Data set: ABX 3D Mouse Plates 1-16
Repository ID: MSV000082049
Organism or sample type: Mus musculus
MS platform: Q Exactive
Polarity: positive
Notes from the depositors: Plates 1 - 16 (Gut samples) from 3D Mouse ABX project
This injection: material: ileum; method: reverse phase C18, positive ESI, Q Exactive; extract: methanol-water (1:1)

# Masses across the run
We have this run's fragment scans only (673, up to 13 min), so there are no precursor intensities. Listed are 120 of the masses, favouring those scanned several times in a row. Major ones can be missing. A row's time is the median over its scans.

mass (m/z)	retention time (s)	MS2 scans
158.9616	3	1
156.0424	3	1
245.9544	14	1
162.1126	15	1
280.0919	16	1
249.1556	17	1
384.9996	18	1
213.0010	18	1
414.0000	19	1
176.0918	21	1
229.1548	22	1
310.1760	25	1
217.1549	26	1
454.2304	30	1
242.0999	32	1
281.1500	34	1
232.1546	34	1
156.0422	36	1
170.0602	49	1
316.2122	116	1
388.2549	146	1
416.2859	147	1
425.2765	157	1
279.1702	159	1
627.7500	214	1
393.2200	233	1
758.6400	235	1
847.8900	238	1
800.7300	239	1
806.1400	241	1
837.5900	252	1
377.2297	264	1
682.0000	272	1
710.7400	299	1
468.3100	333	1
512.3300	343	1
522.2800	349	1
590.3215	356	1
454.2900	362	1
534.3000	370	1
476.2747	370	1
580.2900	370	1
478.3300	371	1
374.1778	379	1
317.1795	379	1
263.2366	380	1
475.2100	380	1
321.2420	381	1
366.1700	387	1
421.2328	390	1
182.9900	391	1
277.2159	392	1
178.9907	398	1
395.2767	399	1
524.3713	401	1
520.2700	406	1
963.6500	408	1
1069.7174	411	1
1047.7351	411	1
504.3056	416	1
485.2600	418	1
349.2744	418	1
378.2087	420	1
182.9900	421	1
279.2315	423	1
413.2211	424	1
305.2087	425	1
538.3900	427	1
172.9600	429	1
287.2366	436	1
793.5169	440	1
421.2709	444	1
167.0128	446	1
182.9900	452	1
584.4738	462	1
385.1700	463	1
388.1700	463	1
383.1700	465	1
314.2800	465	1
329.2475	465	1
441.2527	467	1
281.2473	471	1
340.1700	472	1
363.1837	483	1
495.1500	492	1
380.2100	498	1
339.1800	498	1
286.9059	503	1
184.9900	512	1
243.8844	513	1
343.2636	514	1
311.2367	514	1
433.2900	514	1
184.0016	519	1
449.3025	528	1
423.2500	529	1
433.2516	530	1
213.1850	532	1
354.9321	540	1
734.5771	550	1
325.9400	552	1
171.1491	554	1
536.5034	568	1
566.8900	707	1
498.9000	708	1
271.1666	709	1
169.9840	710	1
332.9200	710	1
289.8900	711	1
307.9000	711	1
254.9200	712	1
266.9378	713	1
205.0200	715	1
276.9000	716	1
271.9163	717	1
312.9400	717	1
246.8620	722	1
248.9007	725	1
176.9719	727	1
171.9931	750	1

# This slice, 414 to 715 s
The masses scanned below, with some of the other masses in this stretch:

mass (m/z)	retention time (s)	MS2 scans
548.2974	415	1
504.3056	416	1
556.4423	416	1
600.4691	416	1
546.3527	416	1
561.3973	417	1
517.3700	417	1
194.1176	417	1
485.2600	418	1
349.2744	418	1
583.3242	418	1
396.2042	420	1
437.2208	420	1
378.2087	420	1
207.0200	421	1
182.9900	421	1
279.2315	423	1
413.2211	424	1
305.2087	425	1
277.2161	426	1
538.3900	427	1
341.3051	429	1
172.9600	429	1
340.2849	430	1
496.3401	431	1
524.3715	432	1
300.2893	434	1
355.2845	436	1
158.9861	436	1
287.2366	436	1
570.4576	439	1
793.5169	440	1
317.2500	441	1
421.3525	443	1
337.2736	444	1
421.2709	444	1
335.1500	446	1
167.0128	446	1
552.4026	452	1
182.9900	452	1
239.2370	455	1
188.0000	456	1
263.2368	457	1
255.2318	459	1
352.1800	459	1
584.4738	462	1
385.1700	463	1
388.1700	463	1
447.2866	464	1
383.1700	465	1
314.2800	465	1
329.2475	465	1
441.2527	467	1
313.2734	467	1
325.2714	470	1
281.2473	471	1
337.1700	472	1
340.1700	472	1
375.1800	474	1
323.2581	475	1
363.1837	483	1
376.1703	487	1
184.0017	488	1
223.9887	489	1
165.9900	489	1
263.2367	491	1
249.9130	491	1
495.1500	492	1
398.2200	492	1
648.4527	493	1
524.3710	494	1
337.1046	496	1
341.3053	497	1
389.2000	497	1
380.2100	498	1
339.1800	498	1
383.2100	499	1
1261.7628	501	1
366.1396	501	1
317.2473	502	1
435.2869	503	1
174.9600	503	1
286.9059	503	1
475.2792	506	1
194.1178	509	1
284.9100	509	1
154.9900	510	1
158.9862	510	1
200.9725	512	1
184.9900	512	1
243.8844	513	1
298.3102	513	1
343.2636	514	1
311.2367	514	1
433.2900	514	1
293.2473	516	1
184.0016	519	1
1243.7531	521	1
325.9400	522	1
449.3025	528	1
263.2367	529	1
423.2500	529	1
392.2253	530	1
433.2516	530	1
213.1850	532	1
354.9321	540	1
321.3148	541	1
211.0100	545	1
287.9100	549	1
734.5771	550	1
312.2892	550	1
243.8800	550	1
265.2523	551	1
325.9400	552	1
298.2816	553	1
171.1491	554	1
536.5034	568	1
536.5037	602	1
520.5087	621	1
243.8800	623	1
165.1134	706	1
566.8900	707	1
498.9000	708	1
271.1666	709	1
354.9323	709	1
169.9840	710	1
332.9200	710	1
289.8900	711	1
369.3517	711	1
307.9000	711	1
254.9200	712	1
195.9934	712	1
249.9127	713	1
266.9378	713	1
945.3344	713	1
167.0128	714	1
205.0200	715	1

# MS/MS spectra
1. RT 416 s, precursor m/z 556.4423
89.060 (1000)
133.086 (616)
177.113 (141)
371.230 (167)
Likely Octaethylene glycol monododecyl ether, CCCCCCCCCCCCOCCOCCOCCOCCOCCOCCOCCOCCO or a close isomer (C28H58O9, [M+NH4]+). Class: Organooxygen compounds.
Assigned peaks: 177.113 C8H17O4+; 133.086 C6H13O3+; 89.060 C4H9O2+

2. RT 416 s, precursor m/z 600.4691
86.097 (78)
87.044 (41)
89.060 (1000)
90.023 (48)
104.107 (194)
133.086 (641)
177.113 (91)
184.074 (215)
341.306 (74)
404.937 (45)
Likely Polidocanol, CCCCCCCCCCCCOCCOCCOCCOCCOCCOCCOCCOCCOCCO or a close isomer (C30H62O10, [M+NH4]+). Class: Organooxygen compounds.
Assigned peaks: 177.113 C8H17O4+; 133.086 C6H13O3+; 89.060 C4H9O2+; 87.044 C4H7O2+

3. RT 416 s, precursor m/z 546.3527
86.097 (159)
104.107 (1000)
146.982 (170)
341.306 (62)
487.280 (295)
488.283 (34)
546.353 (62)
C26H54NNaO7P+; most likely C26H54NO7P as [M+Na]+. No structure assigned. Class: Glycerophospholipids.
Assigned peaks: 546.353 precursor; 487.280 C23H45NaO7P+ (C3H9N lost); 341.306 C21H41O3+; 146.982 C2H5NaO4P+; 104.107 C5H14NO+; 86.097 C5H12N+

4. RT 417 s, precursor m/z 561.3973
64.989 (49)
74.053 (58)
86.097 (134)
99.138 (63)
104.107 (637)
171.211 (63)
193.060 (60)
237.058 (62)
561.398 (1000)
Elutes with scan 1, and together they fit one molecule, C28H58O9, as [M+NH4]+ there and [M+Na]+ here. Going by this scan only: Small ions: 171.211 C12H27+, 104.107 C5H14NO+, 86.097 C5H12N+. Possible markers: 104.107 (choline), 86.097 (leucine or isoleucine immonium).

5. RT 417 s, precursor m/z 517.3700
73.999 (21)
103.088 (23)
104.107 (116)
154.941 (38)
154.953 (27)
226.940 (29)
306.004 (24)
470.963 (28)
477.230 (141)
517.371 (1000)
Composition C26H54NaO8+; not identified further. Another ion of the same compound would help confirm this.

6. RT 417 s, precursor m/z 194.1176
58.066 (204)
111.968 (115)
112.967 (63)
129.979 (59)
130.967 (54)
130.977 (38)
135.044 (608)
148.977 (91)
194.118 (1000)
C11H16NO2+; most likely C11H16NO2 as [M]+. No structure assigned.
Candidates for C11H16NO2 [M]+, with the chance of each: (4-carboxyphenyl)methyl-trimethylazanium, C[N+](C)(C)Cc1ccc(C(=O)O)cc1 51%; other 49%
Assigned peaks: 194.118 precursor; 135.044 C8H7O2+ (C3H9N lost); 58.066 C3H8N+ (C8H8O2 lost)

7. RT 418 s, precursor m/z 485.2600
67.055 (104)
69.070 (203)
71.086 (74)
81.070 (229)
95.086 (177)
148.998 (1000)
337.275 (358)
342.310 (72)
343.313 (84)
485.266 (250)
Small ions: 95.086 C7H11+, 81.070 C6H9+, 71.086 C5H11+, 69.070 C5H9+, 67.055 C5H7+.

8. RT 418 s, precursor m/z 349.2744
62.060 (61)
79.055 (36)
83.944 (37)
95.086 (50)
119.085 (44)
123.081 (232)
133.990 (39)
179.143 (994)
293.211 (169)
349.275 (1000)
Tentatively 12,15-Epoxy-13,14-dimethyleicosa-10,12,14-trienoic acid, CCCCCc1oc(C=CCCCCCCCCC(=O)O)c(C)c1C or a related isomer (C22H36O3, [M+H]+).
Candidates for C22H36O3 [M+H]+, with the chance of each: 12,15-Epoxy-13,14-dimethyleicosa-10,12,14-trienoic acid, CCCCCc1oc(C=CCCCCCCCCC(=O)O)c(C)c1C 38%; other 62%
Assigned peaks: 349.275 precursor; 293.211 C18H29O3+ (C4H8 lost); 179.143 C12H19O+ (C10H18O2 lost); 123.081 C8H11O+; 119.085 C9H11+; 95.086 C7H11+

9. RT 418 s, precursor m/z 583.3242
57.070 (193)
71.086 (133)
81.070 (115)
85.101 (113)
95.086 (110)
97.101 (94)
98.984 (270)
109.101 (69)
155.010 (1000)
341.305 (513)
Likely the lipid LPI 18:0 (C27H53O12P, [M+H-H2O]+).
Assigned peaks: 341.305 C21H41O3+; 155.010 C3H8O5P+; 109.101 C8H13+; 98.984 H4O4P+; 97.101 C7H13+; 95.086 C7H11+; 85.101 C6H13+; 81.070 C6H9+; 71.086 C5H11+; 57.070 C4H9+

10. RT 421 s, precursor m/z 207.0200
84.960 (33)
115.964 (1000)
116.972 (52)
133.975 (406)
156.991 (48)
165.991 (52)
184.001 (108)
Likely inorganic or metal-containing ion. A better scan would help confirm this.

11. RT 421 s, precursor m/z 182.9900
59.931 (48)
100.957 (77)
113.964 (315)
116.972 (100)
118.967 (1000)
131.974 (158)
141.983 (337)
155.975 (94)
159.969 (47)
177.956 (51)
Likely inorganic or metal-containing ion.

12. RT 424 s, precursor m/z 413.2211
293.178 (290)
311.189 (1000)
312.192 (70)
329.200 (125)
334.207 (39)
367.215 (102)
Losses from the precursor: CH2O2 to 367.215. Formula candidates: C18H39O6P2+, score 0.22; C19H33N4O4S+, score 0.09.

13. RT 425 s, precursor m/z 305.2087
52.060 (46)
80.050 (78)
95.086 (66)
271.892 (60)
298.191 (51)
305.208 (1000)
Composition C17H30NaO3+; not identified further. Another ion of the same compound would help confirm this.

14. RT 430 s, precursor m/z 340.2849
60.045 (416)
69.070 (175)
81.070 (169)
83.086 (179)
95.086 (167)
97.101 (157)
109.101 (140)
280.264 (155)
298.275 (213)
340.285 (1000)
C20H38NO3+; most likely C20H37NO3 as [M+H]+. No structure assigned. Class: Fatty Acyls.
Assigned peaks: 340.285 precursor; 298.275 C18H36NO2+ (C2H2O lost); 280.264 C18H34NO+ (C2H4O2 lost); 109.101 C8H13+; 97.101 C7H13+; 95.086 C7H11+; 83.086 C6H11+; 81.070 C6H9+; 69.070 C5H9+; 60.045 C2H6NO+

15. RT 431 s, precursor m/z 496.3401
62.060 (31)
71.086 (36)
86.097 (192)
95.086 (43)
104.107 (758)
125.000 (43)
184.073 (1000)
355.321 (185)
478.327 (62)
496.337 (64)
Composition C24H51NO7P+; not identified further. Class: Glycerophospholipids.
Assigned peaks: 496.337 precursor; 355.321 C22H43O3+ (C2H8NO4P lost); 184.073 C5H15NO4P+; 125.000 C2H6O4P+; 104.107 C5H14NO+; 95.086 C7H11+; 86.097 C5H12N+

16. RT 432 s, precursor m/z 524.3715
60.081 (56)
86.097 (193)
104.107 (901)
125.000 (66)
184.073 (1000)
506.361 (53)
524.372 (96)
[M+H]+ of LPC 18:0, C26H54NO7P (rule-based lipid annotation). The spectrum gives chain length, not branching or attachment site.
Assigned peaks: 524.372 precursor; 506.361 C26H53NO6P+ (H2O lost); 184.073 C5H15NO4P+; 125.000 C2H6O4P+; 104.107 C5H14NO+; 86.097 C5H12N+; 60.081 C3H10N+

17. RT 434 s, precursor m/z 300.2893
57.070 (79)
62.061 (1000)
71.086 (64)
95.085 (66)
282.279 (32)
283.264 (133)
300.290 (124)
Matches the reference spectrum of Palmitoylethanolamide. Formula C18H37NO2, ion [M+H]+, structure CCCCCCCCCCCCCCCC(=O)NCCO. Branching and double-bond position are not determined by this spectrum. Belongs to Organic acids and derivatives > Carboximidic acids and derivatives.
Assigned peaks: 300.290 precursor; 283.264 C18H35O2+ (NH3 lost); 282.279 C18H36NO+ (H2O lost); 95.085 C7H11+; 71.086 C5H11+; 62.061 C2H8NO+; 57.070 C4H9+

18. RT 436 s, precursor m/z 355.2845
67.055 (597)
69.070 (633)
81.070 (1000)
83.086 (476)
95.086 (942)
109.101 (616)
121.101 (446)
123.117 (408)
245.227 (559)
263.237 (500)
C21H39O4+; most likely C21H38O4 as [M+H]+. No structure assigned. Class: Fatty Acyls.
Assigned peaks: 263.237 C18H31O+ (C3H8O3 lost); 245.227 C18H29+; 123.117 C9H15+; 121.101 C9H13+; 109.101 C8H13+; 95.086 C7H11+; 83.086 C6H11+; 81.070 C6H9+; 69.070 C5H9+; 67.055 C5H7+

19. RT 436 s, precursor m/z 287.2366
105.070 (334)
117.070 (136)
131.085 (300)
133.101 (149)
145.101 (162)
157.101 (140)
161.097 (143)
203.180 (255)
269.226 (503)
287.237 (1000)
Composition C20H31O+; not identified further.
Assigned peaks: 287.237 precursor; 269.226 C20H29+ (H2O lost); 203.180 C15H23+ (C5H8O lost); 161.097 C11H13O+ (C9H18 lost); 157.101 C12H13+ (C8H18O lost); 145.101 C11H13+ (C9H18O lost); 133.101 C10H13+ (C10H18O lost); 131.085 C10H11+ (C10H20O lost); 117.070 C9H9+ (C11H22O lost); 105.070 C8H9+ (C12H22O lost)

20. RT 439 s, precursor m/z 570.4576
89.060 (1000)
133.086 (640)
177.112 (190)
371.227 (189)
C29H64NO9+; most likely C29H60O9 as [M+NH4]+. No structure assigned. Class: Organooxygen compounds.
Candidates for C29H60O9 [M+NH4]+, with the chance of each: CCCCCCCCCCCC(C)OCCOCCOCCOCCOCCOCCOCCOCCO 26%; CCCCCCCCCCCCCOCCOCCOCCOCCOCCOCCOCCOCCO 14%; CCCCCCCCCCC(CC)OCCOCCOCCOCCOCCOCCOCCOCCO (in silico) 4%; CCCCCCC(CCCCCC)OCCOCCOCCOCCOCCOCCOCCOCCO (in silico) 3%; other 53%
Assigned peaks: 371.227 C16H35O9+ (C13H29N lost); 177.112 C8H17O4+; 133.086 C6H13O3+; 89.060 C4H9O2+

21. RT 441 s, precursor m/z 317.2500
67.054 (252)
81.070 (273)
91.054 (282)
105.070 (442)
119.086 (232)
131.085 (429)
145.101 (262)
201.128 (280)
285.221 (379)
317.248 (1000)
Small ions: 105.070 C8H9+, 91.054 C7H7+, 81.070 C6H9+, 67.054 C5H7+. Possible markers: 91.054 (benzyl or tropylium).

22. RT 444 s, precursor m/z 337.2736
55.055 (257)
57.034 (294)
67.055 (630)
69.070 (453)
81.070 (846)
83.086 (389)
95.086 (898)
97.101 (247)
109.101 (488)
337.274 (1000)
Composition C21H37O3+; not identified further.
Assigned peaks: 337.274 precursor; 109.101 C8H13+; 97.101 C7H13+; 95.086 C7H11+; 83.086 C6H11+; 81.070 C6H9+; 69.070 C5H9+; 67.055 C5H7+; 57.034 C3H5O+; 55.055 C4H7+

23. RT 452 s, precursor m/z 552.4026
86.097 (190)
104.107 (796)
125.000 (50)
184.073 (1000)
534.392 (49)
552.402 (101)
LPC 20:0, C28H58NO7P, [M+H]+; lysophosphatidylcholine by its class-specific fragments. The spectrum gives chain length, not branching or attachment site.
Assigned peaks: 552.402 precursor; 534.392 C28H57NO6P+ (H2O lost); 184.073 C5H15NO4P+; 125.000 C2H6O4P+; 104.107 C5H14NO+; 86.097 C5H12N+

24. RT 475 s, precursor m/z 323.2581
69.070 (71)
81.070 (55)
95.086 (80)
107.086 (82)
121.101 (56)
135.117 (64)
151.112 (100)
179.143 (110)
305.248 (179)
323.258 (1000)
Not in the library, but it fragments like FA 18:3;O offset by +28.0313 = +C2H4. Ion C20H35O3+, neutral C20H34O3. The scaffold is a hypothesis.
Assigned peaks: 323.258 precursor; 305.248 C20H33O2+ (H2O lost); 179.143 C12H19O+ (C8H16O2 lost); 151.112 C10H15O+ (C10H20O2 lost); 135.117 C10H15+ (C10H20O3 lost); 121.101 C9H13+; 107.086 C8H11+; 95.086 C7H11+; 81.070 C6H9+; 69.070 C5H9+

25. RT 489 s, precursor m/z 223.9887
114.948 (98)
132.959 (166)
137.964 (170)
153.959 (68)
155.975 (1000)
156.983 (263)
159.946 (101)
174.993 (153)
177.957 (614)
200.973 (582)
Likely inorganic or metal-containing ion.

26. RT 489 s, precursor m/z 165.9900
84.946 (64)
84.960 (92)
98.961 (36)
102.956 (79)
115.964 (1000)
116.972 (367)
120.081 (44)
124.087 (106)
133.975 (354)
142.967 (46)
Likely inorganic or metal-containing ion.

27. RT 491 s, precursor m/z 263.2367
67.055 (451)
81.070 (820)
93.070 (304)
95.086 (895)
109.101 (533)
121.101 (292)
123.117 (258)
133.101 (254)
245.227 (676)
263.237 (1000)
Composition C18H31O+; not identified further. Class: Fatty Acyls.
Assigned peaks: 263.237 precursor; 245.227 C18H29+ (H2O lost); 133.101 C10H13+ (C8H18O lost); 123.117 C9H15+ (C9H16O lost); 121.101 C9H13+ (C9H18O lost); 109.101 C8H13+ (C10H18O lost); 95.086 C7H11+ (C11H20O lost); 93.070 C7H9+ (C11H22O lost); 81.070 C6H9+ (C12H22O lost); 67.055 C5H7+ (C13H24O lost)

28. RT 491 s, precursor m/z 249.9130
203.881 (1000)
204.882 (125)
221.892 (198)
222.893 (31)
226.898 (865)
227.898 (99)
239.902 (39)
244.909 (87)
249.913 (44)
Likely inorganic or metal-containing ion.

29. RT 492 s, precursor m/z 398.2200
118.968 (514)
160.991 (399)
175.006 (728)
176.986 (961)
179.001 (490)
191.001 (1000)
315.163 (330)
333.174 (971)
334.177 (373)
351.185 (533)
Formula candidates: C17H36NO7S+, score 0.14.

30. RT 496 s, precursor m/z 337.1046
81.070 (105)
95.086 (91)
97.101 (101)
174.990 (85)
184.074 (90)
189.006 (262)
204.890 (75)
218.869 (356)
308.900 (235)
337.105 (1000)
Tentative composition C18H18NaO5+.

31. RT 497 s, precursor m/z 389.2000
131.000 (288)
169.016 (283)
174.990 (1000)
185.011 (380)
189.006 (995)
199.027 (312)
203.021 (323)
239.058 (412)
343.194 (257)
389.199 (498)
Likely metal adduct ion.

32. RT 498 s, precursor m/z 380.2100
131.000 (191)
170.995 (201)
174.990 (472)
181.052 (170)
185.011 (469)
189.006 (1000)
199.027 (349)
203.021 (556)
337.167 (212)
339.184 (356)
Likely metal adduct ion.

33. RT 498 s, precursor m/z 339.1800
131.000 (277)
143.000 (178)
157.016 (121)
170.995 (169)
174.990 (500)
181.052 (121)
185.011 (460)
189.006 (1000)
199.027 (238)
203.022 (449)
Likely metal adduct ion.

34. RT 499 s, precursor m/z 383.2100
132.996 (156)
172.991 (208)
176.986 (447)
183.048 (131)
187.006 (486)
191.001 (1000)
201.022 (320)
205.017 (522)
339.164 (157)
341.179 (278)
Formula candidates: C17H35O7S+, score 0.72. Top candidate: [M+H]+ of C17H34O7S. Under C17H35O7S+: peaks explained: 205.017 C7H9O5S+, 201.022 C8H9O4S+, 191.001 C6H7O5S+, 187.006 C7H7O4S+, 183.048 C9H11O2S+, 176.986 C5H5O5S+, 172.991 C6H5O4S+, 132.996 C4H5O3S+.

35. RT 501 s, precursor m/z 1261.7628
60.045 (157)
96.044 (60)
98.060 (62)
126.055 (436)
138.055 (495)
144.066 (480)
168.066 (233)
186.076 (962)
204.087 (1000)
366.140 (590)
Tentative composition C60H113N2O25+. Another ion of the same compound would help confirm this.
Assigned peaks: 366.140 C14H24NO10+; 204.087 C8H14NO5+; 186.076 C8H12NO4+; 168.066 C8H10NO3+; 144.066 C6H10NO3+; 138.055 C7H8NO2+; 126.055 C6H8NO2+; 98.060 C5H8NO+; 96.044 C5H6NO+; 60.045 C2H6NO+

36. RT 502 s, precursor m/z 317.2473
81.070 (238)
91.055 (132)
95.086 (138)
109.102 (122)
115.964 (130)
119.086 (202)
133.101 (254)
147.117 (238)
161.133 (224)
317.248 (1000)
Tentatively the lipid FA 20:5 methyl ester (C21H32O2, [M+H]+).
Assigned peaks: 317.248 precursor; 161.133 C12H17+ (C9H16O2 lost); 147.117 C11H15+ (C10H18O2 lost); 133.101 C10H13+ (C11H20O2 lost); 119.086 C9H11+ (C12H22O2 lost); 109.102 C8H13+; 95.086 C7H11+; 91.055 C7H7+; 81.070 C6H9+

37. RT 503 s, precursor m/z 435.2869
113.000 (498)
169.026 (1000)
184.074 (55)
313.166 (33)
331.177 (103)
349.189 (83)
C22H44O6P+; most likely C22H43O6P as [M+H]+. No structure assigned. A better scan would help confirm this.
Candidates for C22H43O6P [M+H]+, with the chance of each: CCCCCCCCC=CCCCCCCC=COCC(O)COP(=O)(O)OC (in silico) 13%; other 87%
Assigned peaks: 169.026 C4H10O5P+; 113.000 CH6O4P+

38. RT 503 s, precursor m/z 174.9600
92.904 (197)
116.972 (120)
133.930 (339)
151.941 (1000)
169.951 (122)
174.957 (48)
Likely inorganic or metal-containing ion.

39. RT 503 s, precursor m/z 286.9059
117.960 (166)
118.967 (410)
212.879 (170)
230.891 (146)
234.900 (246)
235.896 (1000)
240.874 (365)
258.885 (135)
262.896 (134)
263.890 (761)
Likely inorganic or metal-containing ion.

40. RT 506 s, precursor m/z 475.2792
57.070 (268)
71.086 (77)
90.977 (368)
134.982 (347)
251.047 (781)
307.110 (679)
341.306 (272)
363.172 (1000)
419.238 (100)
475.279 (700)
Tentative composition C22H45NaO7P+.

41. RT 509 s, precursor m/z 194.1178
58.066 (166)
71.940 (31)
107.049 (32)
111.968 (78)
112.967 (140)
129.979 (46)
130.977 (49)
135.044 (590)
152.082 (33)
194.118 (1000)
C11H16NO2+; most likely C11H16NO2 as [M]+. No structure assigned.
Candidates for C11H16NO2 [M]+, with the chance of each: (4-carboxyphenyl)methyl-trimethylazanium, C[N+](C)(C)Cc1ccc(C(=O)O)cc1 50%; other 50%
Assigned peaks: 194.118 precursor; 135.044 C8H7O2+ (C3H9N lost); 107.049 C7H7O+ (C4H9NO lost); 58.066 C3H8N+ (C8H8O2 lost)

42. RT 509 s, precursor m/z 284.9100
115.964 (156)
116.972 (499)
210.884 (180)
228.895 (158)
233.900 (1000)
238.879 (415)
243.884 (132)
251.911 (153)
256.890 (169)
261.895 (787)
Likely inorganic or metal-containing ion.

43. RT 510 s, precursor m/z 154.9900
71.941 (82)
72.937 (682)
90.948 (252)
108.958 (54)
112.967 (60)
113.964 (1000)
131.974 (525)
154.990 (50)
Likely inorganic or metal-containing ion.

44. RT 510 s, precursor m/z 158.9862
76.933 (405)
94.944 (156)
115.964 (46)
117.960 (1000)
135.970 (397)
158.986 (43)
Likely inorganic or metal-containing ion.

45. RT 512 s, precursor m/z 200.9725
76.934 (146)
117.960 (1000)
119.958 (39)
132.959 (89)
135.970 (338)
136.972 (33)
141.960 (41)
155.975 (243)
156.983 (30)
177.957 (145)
Likely inorganic or metal-containing ion.

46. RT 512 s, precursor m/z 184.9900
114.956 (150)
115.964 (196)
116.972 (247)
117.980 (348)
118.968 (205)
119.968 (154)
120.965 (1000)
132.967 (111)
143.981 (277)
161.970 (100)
Likely inorganic or metal-containing ion.

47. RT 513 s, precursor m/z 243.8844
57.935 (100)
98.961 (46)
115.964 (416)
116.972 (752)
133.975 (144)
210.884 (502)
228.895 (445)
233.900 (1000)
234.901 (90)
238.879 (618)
Likely inorganic or metal-containing ion.

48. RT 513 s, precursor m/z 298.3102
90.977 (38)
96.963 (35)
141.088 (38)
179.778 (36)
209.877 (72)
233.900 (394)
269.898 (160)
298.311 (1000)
Tentative composition C19H40NO+.

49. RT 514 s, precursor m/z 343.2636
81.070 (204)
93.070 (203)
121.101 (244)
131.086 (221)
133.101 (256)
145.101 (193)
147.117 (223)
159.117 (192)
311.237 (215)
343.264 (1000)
Tentatively the lipid FA 22:6 methyl ester (C23H34O2, [M+H]+).
Assigned peaks: 343.264 precursor; 311.237 C22H31O+ (CH4O lost); 159.117 C12H15+ (C11H20O2 lost); 147.117 C11H15+ (C12H20O2 lost); 145.101 C11H13+ (C12H22O2 lost); 133.101 C10H13+; 131.086 C10H11+; 121.101 C9H13+; 93.070 C7H9+; 81.070 C6H9+

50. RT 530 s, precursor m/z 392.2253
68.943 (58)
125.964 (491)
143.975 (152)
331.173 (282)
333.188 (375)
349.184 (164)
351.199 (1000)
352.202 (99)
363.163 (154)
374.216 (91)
The ion is best explained as C22H34NO3S+.
Assigned peaks: 374.216 C22H32NO2S+ (H2O lost); 351.199 C20H31O3S+ (C2H3N lost); 349.184 C20H29O3S+ (C2H5N lost); 333.188 C20H29O2S+ (C2H5NO lost); 331.173 C20H27O2S+ (C2H7NO lost); 143.975 C4H2NO3S+; 125.964 C4NO2S+

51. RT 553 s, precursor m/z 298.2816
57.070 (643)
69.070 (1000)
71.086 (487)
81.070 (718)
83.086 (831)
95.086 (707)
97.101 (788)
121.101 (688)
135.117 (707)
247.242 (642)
Composition C19H37O2+; not identified further. The selected precursor is its M+1 isotope peak.

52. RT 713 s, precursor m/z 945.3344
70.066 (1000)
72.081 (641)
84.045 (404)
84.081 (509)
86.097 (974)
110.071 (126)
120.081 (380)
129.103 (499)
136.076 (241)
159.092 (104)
Small ions: 159.092 C10H11N2+, 136.076 C8H10NO+, 129.103 C6H13N2O+, 120.081 C8H10N+, 110.071 C5H8N3+, 86.097 C5H12N+, 84.081 C5H10N+, 84.045 C4H6NO+, 72.081 C4H10N+, 70.066 C4H8N+. Possible markers: 136.076 (tyrosine immonium), 120.081 (phenylalanine immonium), 86.097 (leucine or isoleucine immonium).

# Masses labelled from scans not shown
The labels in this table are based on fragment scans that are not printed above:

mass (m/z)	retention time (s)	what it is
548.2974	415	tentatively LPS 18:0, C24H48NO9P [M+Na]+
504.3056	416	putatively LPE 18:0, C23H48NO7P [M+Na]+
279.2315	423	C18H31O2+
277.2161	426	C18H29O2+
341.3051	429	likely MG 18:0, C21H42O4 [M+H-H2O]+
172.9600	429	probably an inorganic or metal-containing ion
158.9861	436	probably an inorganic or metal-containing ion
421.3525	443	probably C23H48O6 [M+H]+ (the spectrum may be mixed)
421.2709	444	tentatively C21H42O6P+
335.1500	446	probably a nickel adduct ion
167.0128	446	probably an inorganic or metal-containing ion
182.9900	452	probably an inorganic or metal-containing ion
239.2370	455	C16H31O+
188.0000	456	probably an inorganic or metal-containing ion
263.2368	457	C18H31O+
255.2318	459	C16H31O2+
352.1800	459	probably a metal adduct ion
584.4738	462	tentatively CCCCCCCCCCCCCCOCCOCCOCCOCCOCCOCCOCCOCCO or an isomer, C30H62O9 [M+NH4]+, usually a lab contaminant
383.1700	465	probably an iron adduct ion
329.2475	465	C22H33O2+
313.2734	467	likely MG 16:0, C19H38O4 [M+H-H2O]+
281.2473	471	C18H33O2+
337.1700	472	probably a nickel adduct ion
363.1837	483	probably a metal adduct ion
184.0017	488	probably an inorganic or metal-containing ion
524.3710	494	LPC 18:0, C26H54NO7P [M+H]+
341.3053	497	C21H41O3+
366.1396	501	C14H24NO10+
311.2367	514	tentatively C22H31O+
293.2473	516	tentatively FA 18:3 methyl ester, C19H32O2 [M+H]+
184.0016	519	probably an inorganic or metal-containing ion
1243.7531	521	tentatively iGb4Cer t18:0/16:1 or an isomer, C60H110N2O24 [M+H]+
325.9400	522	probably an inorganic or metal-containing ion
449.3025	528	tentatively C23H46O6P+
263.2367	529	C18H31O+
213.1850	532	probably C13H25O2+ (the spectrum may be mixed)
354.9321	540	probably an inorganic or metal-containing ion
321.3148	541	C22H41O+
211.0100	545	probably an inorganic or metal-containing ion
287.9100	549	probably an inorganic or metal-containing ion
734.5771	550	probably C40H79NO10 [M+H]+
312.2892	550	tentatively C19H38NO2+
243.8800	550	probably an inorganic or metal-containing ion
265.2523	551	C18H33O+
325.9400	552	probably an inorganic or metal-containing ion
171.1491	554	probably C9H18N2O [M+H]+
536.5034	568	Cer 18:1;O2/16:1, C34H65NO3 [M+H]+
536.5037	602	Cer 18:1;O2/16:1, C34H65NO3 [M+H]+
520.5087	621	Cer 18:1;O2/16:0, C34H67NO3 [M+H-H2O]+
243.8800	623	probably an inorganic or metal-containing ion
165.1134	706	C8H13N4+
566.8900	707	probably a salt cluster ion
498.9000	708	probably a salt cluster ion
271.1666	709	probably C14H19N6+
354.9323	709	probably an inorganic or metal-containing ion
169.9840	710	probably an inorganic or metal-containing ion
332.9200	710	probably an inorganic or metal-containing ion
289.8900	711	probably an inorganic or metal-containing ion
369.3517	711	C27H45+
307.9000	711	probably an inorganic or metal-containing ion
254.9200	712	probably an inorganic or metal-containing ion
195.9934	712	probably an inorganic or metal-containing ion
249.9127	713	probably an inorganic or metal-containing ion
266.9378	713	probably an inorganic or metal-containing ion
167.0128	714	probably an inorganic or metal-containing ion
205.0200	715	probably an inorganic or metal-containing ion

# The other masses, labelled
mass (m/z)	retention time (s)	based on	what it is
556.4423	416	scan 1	likely Octaethylene glycol monododecyl ether or an isomer, C28H58O9 [M+NH4]+, usually a lab contaminant
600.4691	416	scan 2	likely Polidocanol or an isomer, C30H62O10 [M+NH4]+, usually a lab contaminant
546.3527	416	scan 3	probably C26H54NO7P [M+Na]+
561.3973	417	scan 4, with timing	probably [M+Na]+ of the molecule that gives 556.4423 (likely Octaethylene glycol monododecyl ether or an isomer), usually a lab contaminant
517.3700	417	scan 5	probably C26H54NaO8+
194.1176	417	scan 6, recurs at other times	probably C11H16NO2 [M]+ (perhaps background, or a peak's tail)
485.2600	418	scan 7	unlabelled
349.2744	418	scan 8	tentatively 12,15-Epoxy-13,14-dimethyleicosa-10,12,14-trienoic acid or an isomer, C22H36O3 [M+H]+
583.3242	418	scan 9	likely LPI 18:0, C27H53O12P [M+H-H2O]+
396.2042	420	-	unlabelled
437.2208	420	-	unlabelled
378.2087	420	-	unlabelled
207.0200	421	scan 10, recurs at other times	probably an inorganic or metal-containing ion (perhaps background, or a peak's tail)
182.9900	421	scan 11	probably an inorganic or metal-containing ion
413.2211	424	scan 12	unlabelled
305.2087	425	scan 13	probably C17H30NaO3+
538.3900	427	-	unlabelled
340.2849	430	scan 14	probably C20H37NO3 [M+H]+
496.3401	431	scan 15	C24H51NO7P+
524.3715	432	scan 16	LPC 18:0, C26H54NO7P [M+H]+
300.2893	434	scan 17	putatively Palmitoylethanolamide or an isomer, C18H37NO2 [M+H]+
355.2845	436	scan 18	probably C21H38O4 [M+H]+
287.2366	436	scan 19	C20H31O+
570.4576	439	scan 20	probably C29H60O9 [M+NH4]+
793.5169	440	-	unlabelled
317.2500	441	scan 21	unlabelled
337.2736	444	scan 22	C21H37O3+
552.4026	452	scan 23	LPC 20:0, C28H58NO7P [M+H]+
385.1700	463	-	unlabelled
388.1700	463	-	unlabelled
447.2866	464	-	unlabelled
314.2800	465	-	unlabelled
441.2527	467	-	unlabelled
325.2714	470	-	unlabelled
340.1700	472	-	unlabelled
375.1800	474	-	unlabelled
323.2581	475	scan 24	C20H35O3+
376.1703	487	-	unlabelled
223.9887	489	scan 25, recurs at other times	probably an inorganic or metal-containing ion (perhaps background, or a peak's tail)
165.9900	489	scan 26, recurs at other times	probably an inorganic or metal-containing ion (perhaps background, or a peak's tail)
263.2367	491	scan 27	C18H31O+
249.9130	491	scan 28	probably an inorganic or metal-containing ion
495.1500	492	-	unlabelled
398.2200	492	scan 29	unlabelled
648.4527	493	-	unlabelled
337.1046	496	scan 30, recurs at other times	tentatively C18H18NaO5+ (perhaps background, or a peak's tail)
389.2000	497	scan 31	probably a metal adduct ion
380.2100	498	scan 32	probably a metal adduct ion
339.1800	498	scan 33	probably a metal adduct ion
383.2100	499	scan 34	unlabelled
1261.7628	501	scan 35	tentatively C60H113N2O25+
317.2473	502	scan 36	tentatively FA 20:5 methyl ester, C21H32O2 [M+H]+
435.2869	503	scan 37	probably C22H43O6P [M+H]+
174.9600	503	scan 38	probably an inorganic or metal-containing ion
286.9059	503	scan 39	probably an inorganic or metal-containing ion
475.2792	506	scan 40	tentatively C22H45NaO7P+
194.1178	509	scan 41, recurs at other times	probably C11H16NO2 [M]+ (perhaps background, or a peak's tail)
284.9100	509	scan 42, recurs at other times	probably an inorganic or metal-containing ion (perhaps background, or a peak's tail)
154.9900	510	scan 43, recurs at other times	probably an inorganic or metal-containing ion (perhaps background, or a peak's tail)
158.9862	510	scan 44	probably an inorganic or metal-containing ion
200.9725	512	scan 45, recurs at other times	probably an inorganic or metal-containing ion (perhaps background, or a peak's tail)
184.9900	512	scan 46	probably an inorganic or metal-containing ion
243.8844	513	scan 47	probably an inorganic or metal-containing ion
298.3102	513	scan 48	tentatively C19H40NO+
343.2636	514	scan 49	tentatively FA 22:6 methyl ester, C23H34O2 [M+H]+
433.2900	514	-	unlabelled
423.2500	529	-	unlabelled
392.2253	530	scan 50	C22H34NO3S+
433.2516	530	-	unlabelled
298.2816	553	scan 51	perhaps an isotope peak of C19H37O2+
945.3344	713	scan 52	unlabelled

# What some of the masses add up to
- At 416 s, 2 masses probably come from one molecule, likely Octaethylene glycol monododecyl ether or an isomer (C28H58O9), usually a lab contaminant: 556.4423 [M+NH4]+ and 561.3973 [M+Na]+.